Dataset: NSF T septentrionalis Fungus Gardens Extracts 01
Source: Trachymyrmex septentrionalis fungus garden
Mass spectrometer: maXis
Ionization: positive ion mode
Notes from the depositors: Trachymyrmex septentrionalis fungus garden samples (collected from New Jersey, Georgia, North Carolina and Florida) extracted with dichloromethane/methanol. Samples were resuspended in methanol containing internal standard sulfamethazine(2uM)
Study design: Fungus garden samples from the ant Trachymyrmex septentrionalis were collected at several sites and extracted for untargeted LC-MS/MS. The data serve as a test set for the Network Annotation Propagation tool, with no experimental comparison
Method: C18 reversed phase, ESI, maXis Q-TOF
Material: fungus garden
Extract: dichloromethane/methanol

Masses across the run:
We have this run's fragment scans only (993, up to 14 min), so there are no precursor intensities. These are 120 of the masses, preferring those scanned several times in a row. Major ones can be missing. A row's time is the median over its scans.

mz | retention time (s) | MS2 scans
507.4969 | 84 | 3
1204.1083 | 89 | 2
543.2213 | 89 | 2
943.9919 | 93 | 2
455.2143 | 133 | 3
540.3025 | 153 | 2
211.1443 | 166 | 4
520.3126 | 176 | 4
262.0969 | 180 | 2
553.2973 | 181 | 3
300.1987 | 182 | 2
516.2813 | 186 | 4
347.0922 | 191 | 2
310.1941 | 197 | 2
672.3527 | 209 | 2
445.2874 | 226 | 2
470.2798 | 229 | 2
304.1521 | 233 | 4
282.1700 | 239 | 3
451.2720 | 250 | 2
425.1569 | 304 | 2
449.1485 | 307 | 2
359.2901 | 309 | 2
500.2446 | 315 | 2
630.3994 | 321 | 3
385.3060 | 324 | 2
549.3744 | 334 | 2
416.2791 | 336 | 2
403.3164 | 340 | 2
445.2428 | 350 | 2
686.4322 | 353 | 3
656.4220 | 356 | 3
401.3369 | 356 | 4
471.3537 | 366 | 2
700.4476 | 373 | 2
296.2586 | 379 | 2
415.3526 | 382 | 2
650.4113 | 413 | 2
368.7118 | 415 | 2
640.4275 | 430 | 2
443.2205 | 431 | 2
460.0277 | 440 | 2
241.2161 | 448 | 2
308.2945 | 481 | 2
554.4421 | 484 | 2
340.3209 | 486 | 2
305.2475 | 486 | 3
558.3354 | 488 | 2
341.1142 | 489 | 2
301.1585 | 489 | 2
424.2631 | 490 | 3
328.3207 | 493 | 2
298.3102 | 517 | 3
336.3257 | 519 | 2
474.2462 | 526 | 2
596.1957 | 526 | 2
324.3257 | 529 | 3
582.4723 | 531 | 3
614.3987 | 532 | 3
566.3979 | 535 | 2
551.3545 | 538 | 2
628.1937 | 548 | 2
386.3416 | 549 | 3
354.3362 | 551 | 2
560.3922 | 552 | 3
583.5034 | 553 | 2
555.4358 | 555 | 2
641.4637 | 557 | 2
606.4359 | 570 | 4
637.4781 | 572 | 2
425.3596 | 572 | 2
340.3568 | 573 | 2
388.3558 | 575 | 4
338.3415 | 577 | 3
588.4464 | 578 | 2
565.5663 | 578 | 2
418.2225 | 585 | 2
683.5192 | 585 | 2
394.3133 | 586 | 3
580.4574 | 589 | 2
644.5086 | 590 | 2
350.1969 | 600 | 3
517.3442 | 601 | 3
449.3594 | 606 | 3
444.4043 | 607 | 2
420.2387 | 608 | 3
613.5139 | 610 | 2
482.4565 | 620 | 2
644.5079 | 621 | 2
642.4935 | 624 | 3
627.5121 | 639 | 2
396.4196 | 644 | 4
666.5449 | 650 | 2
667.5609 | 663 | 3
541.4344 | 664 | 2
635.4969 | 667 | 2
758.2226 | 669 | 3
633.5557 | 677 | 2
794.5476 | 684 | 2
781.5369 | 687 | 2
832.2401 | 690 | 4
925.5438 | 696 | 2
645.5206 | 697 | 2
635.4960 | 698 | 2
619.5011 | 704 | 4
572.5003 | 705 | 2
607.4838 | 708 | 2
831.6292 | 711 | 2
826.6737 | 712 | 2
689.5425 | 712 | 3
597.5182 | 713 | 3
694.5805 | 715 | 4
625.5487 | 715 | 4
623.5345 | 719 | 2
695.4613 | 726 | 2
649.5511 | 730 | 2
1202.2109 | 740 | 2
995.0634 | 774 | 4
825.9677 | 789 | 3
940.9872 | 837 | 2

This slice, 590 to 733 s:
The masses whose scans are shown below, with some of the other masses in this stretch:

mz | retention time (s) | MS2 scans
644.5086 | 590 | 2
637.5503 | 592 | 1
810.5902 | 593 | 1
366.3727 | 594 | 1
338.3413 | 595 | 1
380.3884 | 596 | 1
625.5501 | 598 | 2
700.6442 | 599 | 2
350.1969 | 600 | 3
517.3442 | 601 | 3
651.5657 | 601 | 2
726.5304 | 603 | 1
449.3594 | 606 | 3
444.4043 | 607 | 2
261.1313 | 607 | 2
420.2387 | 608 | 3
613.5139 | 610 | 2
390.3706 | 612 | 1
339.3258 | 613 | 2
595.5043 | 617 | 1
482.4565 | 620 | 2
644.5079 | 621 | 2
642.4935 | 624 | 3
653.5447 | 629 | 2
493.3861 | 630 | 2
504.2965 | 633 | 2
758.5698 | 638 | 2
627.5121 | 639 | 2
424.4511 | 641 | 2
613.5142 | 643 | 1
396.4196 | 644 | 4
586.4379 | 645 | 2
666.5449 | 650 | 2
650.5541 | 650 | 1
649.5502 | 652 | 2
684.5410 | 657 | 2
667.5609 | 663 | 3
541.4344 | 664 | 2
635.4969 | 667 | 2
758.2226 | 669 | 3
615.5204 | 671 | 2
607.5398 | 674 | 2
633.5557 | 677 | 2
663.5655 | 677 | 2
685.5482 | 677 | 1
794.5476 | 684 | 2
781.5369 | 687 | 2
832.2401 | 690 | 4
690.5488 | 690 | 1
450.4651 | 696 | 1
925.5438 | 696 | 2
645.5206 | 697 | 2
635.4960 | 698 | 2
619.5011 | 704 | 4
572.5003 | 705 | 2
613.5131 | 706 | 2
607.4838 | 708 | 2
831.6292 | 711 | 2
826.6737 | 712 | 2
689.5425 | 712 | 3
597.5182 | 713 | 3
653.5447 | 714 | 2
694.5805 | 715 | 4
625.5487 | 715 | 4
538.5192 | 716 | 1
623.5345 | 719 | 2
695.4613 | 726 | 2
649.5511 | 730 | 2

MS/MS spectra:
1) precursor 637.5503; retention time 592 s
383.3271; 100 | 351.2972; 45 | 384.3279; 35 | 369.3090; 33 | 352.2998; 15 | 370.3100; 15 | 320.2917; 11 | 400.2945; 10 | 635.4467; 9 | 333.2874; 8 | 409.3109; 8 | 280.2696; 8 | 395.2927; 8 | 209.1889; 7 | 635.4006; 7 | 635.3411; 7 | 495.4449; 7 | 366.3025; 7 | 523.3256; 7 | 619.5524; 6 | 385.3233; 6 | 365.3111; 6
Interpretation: Tentative composition C38H73N2O5+.
Ranked candidates for C38H72N2O5 [M+H]+: CCCCCCC=CCCCCCCCC(=O)OC(CCCCCCCC)CCCCCCCC(=O)NC(CCCN)C(=O)O (0.12) | CCCCCCCC=CCCCCCCCC(=O)OC(CCCCCCCC)CCCCCCC(=O)NC(CCCN)C(=O)O (0.06) | something else (0.82)

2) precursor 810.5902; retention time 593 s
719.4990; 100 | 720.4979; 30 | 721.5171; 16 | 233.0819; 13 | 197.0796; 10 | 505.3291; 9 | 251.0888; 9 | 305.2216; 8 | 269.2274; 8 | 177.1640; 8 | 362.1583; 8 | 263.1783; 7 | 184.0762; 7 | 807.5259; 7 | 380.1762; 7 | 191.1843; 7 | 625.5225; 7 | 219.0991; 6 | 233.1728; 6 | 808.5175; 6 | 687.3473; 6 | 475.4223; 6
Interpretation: Tentative composition C44H84NNaO8P+. The selected precursor is its M+2 isotope peak.

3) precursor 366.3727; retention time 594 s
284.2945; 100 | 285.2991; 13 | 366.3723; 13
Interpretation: Tentatively N-cyclohexyloctadecanamide, CCCCCCCCCCCCCCCCCC(=O)NC1CCCCC1 or a related isomer (C24H47NO, [M+H]+).

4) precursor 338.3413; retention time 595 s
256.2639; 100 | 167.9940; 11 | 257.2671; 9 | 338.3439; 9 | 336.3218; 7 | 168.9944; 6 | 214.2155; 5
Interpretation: Tentatively N-cyclohexylhexadecanamide, CCCCCCCCCCCCCCCC(=O)NC1CCCCC1 or a related isomer (C22H43NO, [M+H]+). This scan alone may not settle the call.

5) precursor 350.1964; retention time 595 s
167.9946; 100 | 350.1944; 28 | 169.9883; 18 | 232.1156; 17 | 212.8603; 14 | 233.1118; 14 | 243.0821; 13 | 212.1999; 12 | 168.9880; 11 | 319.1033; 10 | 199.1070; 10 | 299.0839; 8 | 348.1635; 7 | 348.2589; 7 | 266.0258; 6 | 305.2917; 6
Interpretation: Ion formula C20H32NS2+; adduct and structure open. This scan alone may not settle the call.

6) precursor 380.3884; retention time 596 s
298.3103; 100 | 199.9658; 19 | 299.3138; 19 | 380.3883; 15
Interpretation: C25H50NO+; most likely C25H49NO as [M+H]+. No structure assigned.

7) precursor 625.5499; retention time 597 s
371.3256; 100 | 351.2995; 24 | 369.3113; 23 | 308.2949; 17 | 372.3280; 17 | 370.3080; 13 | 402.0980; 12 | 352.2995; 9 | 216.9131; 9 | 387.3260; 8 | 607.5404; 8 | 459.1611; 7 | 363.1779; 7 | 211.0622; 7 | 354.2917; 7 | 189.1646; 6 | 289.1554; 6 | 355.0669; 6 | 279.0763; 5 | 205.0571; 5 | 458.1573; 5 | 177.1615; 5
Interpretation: C37H73N2O5+; most likely C37H72N2O5 as [M+H]+. No structure assigned.

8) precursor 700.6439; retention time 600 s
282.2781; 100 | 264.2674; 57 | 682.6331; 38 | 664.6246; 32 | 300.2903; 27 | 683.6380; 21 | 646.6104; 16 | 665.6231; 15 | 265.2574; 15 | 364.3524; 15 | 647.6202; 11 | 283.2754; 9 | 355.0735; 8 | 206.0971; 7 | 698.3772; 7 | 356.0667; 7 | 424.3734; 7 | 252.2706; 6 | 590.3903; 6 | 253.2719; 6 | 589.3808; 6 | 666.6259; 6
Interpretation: C42H86NO6+; most likely C42H85NO6 as [M+H]+. No structure assigned.

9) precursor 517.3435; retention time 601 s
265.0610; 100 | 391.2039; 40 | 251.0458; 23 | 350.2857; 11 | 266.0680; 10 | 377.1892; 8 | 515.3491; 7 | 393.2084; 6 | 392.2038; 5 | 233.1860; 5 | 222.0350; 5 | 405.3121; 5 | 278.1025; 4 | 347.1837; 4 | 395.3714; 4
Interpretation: C31H50O4P+; most likely C31H49O4P as [M+H]+. No structure assigned. This scan alone may not settle the call.
Ranked candidates for C31H49O4P [M+H]+: CC(C)OP(=O)(Oc1ccc(C(C)(C)C)cc1C(C)(C)C)Oc1ccc(C(C)(C)C)cc1C(C)(C)C (in silico) (0.11) | CCCOP(=O)(Oc1ccc(C(C)(C)C)cc1C(C)(C)C)Oc1ccc(C(C)(C)C)cc1C(C)(C)C (in silico) (0.05) | something else (0.84)

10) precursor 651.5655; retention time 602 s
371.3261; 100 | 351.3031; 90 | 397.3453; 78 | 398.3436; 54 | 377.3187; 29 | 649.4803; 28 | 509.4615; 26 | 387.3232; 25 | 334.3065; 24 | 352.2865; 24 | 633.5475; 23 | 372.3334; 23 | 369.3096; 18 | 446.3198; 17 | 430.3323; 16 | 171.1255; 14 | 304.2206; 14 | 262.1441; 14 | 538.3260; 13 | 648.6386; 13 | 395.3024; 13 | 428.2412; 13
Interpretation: Ion formula C39H75N2O5+; adduct and structure open. This scan alone may not settle the call.

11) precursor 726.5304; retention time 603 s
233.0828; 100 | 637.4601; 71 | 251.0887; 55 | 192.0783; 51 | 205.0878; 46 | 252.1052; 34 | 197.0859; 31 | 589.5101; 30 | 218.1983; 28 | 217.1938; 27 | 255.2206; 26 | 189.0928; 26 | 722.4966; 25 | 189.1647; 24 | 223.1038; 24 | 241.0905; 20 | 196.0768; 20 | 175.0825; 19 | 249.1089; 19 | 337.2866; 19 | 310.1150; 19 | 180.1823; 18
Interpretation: Tentative composition C37H77NO10P+. This scan alone may not settle the call.

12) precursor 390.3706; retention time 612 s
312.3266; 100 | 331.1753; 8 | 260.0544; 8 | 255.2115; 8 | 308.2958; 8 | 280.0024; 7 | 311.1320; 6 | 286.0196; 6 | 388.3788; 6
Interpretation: C24H49NNaO+; most likely C24H49NO as [M+Na]+. No structure assigned. Likely class: Fatty Acyls. Another ion of the same compound would help confirm this.

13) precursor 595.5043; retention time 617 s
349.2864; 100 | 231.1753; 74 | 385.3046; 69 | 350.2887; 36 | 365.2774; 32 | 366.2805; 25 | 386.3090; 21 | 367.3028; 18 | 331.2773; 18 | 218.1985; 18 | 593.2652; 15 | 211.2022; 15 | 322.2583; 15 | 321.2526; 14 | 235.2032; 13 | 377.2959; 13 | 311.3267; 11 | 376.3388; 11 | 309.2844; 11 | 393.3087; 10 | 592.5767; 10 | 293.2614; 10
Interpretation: Tentative composition C35H67N2O5+.

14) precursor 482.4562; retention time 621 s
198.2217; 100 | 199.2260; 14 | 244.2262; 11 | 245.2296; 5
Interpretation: Ion formula C30H60NO3+; adduct and structure open.

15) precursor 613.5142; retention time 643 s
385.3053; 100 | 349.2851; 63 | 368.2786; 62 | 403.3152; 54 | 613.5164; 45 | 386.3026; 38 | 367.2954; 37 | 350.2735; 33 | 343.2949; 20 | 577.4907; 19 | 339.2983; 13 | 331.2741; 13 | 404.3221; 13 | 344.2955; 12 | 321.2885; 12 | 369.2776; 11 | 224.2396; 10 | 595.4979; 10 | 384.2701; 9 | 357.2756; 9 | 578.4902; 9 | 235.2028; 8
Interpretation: Ranked ion formulas (unconfirmed): C35H69N2O6+, score 0.70.

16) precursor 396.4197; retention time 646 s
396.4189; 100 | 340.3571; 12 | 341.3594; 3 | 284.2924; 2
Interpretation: C26H54NO+; most likely C26H53NO as [M+H]+. No structure assigned.
Ranked candidates for C26H53NO [M+H]+: N,N-dibutyloctadecanamide, CCCCCCCCCCCCCCCCCC(=O)N(CCCC)CCCC (0.09) | N,N-bis(2-methylpropyl)octadecanamide, CCCCCCCCCCCCCCCCCC(=O)N(CC(C)C)CC(C)C (0.03) | something else (0.88)

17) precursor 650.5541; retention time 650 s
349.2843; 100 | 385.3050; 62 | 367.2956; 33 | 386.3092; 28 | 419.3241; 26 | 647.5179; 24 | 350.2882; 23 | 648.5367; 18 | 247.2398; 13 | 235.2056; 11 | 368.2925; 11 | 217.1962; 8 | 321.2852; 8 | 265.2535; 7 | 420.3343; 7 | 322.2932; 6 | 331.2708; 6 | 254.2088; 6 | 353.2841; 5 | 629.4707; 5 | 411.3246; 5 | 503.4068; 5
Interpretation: C39H73N2O5+; most likely C39H72N2O5 as [M+H]+. No structure assigned. The selected precursor is its M+1 isotope peak.

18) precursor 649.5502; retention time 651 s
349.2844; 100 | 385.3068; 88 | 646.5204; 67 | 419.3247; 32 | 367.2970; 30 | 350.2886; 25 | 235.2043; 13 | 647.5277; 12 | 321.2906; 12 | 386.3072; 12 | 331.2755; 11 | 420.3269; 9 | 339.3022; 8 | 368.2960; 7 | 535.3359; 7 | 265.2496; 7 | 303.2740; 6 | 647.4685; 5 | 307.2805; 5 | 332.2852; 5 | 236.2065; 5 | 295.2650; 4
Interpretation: C39H73N2O5+; most likely C39H72N2O5 as [M+H]+. No structure assigned.

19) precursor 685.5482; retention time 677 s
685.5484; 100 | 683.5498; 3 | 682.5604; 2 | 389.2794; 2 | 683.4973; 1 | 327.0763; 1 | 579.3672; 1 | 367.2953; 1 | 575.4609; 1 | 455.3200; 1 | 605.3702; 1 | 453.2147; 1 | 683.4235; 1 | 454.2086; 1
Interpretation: Tentative composition C40H74N2NaO5+. Another ion of the same compound would help confirm this.

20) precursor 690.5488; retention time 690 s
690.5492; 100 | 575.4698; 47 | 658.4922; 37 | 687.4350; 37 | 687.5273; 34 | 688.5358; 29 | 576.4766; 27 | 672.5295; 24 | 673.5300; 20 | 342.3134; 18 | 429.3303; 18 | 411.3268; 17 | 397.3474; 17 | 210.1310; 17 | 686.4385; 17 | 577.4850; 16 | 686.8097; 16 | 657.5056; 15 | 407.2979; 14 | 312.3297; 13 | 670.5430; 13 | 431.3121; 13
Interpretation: Mass differences fit HF to 670.5430.

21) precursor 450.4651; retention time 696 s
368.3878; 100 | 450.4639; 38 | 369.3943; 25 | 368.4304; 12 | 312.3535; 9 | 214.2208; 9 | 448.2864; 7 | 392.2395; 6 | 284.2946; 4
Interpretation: Ion formula C30H60NO+; adduct and structure open.
Ranked candidates for C30H59NO [M+H]+: CCCCCCCCCCCCCCCCCCCCCCCC(=O)NC1CCCCC1 (in silico) (0.10) | something else (0.90)

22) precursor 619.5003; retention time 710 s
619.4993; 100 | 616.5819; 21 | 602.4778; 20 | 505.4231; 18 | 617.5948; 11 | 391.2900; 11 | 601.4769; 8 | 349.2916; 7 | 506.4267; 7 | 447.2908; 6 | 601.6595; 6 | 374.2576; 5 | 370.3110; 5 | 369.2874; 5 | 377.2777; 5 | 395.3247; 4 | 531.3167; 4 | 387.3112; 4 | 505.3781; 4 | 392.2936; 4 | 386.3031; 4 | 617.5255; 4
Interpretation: Ion formula C35H68N2NaO5+; adduct and structure open. Another ion of the same compound would help confirm this.

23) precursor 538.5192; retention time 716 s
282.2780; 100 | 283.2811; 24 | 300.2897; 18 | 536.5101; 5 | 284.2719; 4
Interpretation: C34H68NO3+; most likely C34H67NO3 as [M+H]+. No structure assigned.
Ranked candidates for C34H67NO3 [M+H]+: 2-(hexadecanoylamino)ethyl hexadecanoate, CCCCCCCCCCCCCCCC(=O)NCCOC(=O)CCCCCCCCCCCCCCC (0.25) | N-hexadecanoyl-N-(2-hydroxyethyl)hexadecanamide, CCCCCCCCCCCCCCCC(=O)N(CCO)C(=O)CCCCCCCCCCCCCCC (0.06) | something else (0.69)

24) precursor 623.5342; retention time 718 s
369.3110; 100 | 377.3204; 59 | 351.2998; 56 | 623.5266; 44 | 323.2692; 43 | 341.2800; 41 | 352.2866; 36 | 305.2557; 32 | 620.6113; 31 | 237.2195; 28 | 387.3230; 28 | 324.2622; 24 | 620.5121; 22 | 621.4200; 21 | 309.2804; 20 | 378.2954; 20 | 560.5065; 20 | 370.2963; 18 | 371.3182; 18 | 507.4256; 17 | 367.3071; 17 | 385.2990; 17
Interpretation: Ranked ion formulas (unconfirmed): C37H71N2O5+, score 0.18.

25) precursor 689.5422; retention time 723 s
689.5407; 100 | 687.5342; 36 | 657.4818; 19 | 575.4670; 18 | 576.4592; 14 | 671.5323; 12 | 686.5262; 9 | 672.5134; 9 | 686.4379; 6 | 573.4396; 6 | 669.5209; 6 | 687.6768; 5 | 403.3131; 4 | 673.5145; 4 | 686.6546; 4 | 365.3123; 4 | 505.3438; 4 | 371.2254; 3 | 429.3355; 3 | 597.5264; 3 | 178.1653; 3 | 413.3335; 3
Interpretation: Tentative composition C39H74N2NaO6+. Another ion of the same compound would help confirm this.

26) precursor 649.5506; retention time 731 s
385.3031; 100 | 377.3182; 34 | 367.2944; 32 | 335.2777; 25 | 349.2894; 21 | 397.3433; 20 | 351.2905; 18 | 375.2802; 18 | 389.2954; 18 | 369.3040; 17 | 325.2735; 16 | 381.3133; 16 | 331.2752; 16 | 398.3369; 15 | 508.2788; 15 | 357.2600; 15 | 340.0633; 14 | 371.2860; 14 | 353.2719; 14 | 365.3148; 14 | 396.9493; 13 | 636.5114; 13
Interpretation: Tentative composition C39H73N2O5+. Another ion of the same compound would help confirm this.

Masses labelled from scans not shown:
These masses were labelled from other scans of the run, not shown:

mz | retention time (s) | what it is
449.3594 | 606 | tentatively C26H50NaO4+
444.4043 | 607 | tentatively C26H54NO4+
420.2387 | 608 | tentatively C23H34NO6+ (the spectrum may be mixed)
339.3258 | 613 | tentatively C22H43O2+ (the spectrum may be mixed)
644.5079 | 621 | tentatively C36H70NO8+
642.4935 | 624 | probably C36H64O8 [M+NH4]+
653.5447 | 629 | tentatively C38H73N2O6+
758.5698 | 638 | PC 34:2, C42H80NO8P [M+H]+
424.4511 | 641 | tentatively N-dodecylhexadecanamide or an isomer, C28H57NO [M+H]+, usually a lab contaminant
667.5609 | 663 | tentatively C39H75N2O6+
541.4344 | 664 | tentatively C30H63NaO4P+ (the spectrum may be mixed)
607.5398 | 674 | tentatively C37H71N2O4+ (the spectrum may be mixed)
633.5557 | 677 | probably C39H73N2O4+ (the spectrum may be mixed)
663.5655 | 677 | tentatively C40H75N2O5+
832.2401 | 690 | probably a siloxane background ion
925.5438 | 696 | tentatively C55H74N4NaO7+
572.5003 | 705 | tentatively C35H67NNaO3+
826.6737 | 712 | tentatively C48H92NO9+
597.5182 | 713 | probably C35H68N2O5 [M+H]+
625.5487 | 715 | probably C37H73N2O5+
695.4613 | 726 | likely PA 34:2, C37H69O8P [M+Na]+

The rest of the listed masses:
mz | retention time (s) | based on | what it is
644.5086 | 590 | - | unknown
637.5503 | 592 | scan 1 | tentatively C38H73N2O5+
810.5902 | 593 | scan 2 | perhaps an isotope peak of C44H84NNaO8P+
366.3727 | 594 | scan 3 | tentatively N-cyclohexyloctadecanamide or an isomer, C24H47NO [M+H]+, usually a lab contaminant
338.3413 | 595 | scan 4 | tentatively N-cyclohexylhexadecanamide or an isomer, C22H43NO [M+H]+, usually a lab contaminant
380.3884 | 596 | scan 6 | probably C25H49NO [M+H]+
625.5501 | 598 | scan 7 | probably C37H72N2O5 [M+H]+
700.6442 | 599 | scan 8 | probably C42H85NO6 [M+H]+
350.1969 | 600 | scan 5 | probably C20H32NS2+
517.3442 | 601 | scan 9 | probably C31H49O4P [M+H]+
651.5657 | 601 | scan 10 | probably C39H75N2O5+
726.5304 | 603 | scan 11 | tentatively C37H77NO10P+
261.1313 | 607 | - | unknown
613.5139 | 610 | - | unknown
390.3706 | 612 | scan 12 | probably C24H49NO [M+Na]+
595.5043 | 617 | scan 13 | tentatively C35H67N2O5+
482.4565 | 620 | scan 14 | C30H60NO3+
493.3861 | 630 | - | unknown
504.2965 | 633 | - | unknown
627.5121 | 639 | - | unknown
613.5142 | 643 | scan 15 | unknown
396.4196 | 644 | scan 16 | probably C26H53NO [M+H]+
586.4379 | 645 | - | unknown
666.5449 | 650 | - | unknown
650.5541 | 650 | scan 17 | perhaps an isotope peak of C39H73N2O5+
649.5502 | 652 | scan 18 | probably C39H72N2O5 [M+H]+
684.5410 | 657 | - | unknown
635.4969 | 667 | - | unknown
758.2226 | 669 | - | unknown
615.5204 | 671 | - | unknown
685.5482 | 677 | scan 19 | tentatively C40H74N2NaO5+
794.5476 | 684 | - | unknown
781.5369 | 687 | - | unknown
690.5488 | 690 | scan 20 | unknown
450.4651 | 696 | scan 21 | C30H60NO+
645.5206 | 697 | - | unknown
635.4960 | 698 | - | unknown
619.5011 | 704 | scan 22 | probably C35H68N2NaO5+
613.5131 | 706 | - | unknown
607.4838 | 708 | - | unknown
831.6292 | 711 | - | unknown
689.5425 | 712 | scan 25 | tentatively C39H74N2NaO6+
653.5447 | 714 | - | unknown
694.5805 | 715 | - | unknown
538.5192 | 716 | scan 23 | probably C34H67NO3 [M+H]+
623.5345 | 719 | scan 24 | unknown
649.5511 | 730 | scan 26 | tentatively C39H73N2O5+